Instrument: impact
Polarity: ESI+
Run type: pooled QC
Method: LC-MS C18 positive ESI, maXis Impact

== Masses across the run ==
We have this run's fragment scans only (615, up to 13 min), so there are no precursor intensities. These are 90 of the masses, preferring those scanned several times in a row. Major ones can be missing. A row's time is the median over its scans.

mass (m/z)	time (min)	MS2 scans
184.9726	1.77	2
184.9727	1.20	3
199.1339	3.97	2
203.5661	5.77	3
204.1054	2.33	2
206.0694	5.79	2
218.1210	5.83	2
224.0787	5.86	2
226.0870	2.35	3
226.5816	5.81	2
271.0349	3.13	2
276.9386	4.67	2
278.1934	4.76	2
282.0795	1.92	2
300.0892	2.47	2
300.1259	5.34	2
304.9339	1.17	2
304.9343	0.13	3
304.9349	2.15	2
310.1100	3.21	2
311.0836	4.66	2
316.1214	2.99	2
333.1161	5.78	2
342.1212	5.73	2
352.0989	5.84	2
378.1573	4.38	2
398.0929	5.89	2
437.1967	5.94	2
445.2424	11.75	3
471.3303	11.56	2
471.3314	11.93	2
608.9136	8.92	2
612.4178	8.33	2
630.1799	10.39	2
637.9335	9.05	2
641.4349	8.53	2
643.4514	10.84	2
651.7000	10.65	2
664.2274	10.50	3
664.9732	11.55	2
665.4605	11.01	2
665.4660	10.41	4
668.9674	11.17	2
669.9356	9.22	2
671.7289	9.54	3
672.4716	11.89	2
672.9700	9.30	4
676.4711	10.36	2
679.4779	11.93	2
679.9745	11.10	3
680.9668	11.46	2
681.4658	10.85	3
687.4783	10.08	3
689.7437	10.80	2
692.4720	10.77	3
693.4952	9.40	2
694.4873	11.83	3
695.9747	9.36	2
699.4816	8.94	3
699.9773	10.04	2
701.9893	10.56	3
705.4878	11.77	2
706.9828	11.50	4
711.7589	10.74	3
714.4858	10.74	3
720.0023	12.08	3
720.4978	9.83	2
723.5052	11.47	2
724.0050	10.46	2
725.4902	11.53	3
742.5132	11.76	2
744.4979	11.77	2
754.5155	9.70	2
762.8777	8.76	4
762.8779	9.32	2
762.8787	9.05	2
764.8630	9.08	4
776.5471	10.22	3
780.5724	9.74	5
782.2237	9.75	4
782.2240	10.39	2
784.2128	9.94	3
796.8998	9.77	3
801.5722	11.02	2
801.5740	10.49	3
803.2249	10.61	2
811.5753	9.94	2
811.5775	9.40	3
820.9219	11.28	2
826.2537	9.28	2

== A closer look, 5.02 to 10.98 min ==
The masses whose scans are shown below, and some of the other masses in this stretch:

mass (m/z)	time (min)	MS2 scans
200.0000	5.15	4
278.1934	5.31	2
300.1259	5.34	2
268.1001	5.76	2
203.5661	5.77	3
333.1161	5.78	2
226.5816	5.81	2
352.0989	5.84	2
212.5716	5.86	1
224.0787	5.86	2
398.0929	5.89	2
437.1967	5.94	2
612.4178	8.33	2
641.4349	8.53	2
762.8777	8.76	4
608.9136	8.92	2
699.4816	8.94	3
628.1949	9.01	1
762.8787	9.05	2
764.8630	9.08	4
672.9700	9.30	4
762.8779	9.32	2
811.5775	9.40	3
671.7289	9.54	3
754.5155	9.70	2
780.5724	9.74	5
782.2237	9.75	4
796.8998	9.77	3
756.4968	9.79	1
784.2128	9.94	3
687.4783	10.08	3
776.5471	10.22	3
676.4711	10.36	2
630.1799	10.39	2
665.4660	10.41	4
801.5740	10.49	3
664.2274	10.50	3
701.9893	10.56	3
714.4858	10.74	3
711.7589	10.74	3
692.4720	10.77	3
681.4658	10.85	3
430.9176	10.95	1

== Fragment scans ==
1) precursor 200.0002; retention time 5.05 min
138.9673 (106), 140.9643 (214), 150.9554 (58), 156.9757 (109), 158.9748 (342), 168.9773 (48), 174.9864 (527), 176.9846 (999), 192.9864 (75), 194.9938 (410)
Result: Reads as inorganic or metal-containing ion. Confidence 0.80.

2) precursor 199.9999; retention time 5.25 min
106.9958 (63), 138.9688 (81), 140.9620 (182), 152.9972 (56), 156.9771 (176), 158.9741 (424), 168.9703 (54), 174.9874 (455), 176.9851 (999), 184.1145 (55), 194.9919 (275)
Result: Reads as inorganic or metal-containing ion. Confidence 0.80.

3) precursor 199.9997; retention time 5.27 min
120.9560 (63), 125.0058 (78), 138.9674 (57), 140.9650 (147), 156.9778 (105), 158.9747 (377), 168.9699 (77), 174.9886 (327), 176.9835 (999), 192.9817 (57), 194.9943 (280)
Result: Reads as inorganic or metal-containing ion. Confidence 0.80.

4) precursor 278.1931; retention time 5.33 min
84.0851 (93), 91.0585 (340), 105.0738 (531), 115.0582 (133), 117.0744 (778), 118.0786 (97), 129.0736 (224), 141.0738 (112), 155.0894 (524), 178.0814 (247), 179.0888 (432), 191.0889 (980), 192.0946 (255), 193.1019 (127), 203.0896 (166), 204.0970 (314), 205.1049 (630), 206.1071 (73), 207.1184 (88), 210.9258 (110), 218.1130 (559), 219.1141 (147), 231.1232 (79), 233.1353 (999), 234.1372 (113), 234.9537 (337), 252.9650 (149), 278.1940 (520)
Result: Tentative composition C20H24N+. A better scan would help confirm this. Much of the strong signal is not assigned to this ion.

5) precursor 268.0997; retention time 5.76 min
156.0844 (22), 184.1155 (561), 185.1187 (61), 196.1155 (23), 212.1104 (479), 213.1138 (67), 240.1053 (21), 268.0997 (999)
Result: Tentative composition C16H14NO3+. A better scan would help confirm this. Much of the strong signal is not assigned to this ion.

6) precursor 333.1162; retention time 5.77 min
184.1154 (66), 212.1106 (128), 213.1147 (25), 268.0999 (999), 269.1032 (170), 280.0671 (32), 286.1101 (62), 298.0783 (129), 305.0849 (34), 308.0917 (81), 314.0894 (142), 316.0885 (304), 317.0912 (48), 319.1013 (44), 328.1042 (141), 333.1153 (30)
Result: Reads as metal adduct ion. Confidence 0.62.

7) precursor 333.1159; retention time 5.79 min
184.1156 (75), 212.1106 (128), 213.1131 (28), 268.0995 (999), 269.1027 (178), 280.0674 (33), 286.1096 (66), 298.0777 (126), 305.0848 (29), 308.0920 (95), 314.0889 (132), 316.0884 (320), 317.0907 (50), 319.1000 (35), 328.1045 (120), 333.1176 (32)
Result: Reads as metal adduct ion. Confidence 0.62.

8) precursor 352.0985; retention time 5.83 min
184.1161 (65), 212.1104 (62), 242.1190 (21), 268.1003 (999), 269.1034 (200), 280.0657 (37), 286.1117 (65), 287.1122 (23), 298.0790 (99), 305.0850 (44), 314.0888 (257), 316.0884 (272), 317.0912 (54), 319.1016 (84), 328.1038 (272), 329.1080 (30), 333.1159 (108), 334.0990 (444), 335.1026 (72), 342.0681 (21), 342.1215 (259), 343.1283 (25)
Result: [M+K]+ of C18H19NO4, probably Coumarin 314, CCOC(=O)c1cc2cc3c4c(c2oc1=O)CCCN4CCC3.

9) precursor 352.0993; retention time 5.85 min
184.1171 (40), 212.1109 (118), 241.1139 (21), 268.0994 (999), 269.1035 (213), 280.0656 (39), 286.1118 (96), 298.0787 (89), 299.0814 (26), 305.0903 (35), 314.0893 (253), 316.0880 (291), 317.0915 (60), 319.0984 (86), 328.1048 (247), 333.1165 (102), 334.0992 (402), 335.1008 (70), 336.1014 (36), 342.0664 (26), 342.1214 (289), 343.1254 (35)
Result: [M+K]+ of C18H19NO4, probably Coumarin 314, CCOC(=O)c1cc2cc3c4c(c2oc1=O)CCCN4CCC3.

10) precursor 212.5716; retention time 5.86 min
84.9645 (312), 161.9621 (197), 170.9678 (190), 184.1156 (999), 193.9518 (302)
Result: Reads as inorganic or metal-containing ion. Confidence 0.80.

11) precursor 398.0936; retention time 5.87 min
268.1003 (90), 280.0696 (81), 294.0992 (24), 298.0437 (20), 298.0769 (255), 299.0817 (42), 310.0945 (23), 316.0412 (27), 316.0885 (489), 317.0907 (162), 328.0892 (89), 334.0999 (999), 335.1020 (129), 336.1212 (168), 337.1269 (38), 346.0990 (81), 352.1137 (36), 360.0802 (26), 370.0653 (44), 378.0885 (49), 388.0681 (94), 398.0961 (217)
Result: No annotation.

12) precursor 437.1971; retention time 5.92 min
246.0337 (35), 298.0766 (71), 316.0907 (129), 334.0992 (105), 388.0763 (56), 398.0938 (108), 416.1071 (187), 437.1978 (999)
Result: Tentative composition C24H30NaO6+. A better scan would help confirm this.

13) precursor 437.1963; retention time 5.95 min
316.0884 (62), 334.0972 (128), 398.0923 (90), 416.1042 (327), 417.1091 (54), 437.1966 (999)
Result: Tentative composition C24H30NaO6+. A better scan would help confirm this.

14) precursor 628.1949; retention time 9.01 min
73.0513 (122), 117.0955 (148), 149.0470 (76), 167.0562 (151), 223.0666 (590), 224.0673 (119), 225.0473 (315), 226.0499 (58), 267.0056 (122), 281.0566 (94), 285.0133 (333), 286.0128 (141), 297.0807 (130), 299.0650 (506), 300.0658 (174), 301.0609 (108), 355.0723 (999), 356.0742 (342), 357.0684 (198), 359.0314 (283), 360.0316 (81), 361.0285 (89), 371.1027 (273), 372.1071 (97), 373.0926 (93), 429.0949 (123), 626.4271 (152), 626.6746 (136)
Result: Reads as siloxane background ion. Confidence 0.95.

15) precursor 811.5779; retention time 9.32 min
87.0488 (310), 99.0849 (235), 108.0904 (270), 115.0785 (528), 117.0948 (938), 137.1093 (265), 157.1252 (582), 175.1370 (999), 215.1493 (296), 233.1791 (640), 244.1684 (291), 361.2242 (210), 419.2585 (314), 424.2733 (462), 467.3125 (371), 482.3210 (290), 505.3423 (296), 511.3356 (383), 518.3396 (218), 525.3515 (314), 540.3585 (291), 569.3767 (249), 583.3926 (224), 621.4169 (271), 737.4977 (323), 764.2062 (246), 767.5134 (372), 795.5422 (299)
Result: No confident match or formula.

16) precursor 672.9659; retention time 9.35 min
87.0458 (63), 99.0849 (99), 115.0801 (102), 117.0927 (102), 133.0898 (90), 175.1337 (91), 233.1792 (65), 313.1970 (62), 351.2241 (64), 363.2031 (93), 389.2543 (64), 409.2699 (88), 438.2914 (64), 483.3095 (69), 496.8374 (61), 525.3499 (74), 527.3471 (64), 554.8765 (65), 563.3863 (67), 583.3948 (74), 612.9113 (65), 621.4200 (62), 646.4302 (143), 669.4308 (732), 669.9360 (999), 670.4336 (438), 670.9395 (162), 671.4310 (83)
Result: No annotation.

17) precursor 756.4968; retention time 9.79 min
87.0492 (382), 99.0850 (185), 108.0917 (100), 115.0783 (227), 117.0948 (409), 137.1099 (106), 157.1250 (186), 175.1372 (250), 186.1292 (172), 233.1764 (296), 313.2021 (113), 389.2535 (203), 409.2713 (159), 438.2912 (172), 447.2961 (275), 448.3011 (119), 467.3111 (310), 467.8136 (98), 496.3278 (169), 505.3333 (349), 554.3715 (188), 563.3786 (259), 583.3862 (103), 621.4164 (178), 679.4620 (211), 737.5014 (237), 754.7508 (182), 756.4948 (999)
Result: Tentative composition C40H70NO12+. A better scan would help confirm this. Confidence 0.66.
Fragment ions:
756.4948 C40H70NO12+ precursor
679.4620 C35H67O12+
621.4164 C39H57O6+
583.3862 C32H55O9+
563.3786 C29H55O10+
554.3715 C30H52NO8+
496.3278 C27H46NO7+
447.2961 C23H43O8+
438.2912 C24H40NO6+
313.2021 C17H29O5+
233.1764 C12H25O4+
186.1292 C13H16N+

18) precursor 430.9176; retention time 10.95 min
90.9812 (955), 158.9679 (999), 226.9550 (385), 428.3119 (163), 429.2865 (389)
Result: Reads as salt cluster ion. Confidence 0.84.

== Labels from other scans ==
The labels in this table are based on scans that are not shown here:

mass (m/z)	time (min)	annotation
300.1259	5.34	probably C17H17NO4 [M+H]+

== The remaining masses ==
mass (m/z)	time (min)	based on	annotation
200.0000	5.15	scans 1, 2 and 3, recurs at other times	probably an inorganic or metal-containing ion (perhaps background, or a peak's tail)
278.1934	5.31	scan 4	tentatively C20H24N+ (the spectrum may be mixed)
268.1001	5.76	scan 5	tentatively C16H14NO3+ (the spectrum may be mixed)
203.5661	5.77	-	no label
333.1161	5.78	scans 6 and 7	probably a metal adduct ion
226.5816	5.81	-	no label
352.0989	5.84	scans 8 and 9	likely Coumarin 314, C18H19NO4 [M+K]+, usually a lab contaminant
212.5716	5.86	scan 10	probably an inorganic or metal-containing ion
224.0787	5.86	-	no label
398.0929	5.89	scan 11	no label
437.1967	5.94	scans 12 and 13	tentatively C24H30NaO6+
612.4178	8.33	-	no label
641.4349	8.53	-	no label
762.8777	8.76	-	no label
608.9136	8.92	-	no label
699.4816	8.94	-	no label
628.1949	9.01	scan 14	probably a siloxane background ion
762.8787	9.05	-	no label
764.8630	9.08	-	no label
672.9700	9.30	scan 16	no label
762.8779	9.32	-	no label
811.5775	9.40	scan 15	no label
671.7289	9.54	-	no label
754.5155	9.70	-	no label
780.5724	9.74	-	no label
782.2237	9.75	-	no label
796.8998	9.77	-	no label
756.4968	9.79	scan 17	tentatively C40H70NO12+
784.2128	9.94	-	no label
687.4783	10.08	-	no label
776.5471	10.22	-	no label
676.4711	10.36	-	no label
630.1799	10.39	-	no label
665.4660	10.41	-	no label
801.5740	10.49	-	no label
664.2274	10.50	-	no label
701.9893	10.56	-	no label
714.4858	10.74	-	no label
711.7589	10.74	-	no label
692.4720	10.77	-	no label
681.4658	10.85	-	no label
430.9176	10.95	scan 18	probably a salt cluster ion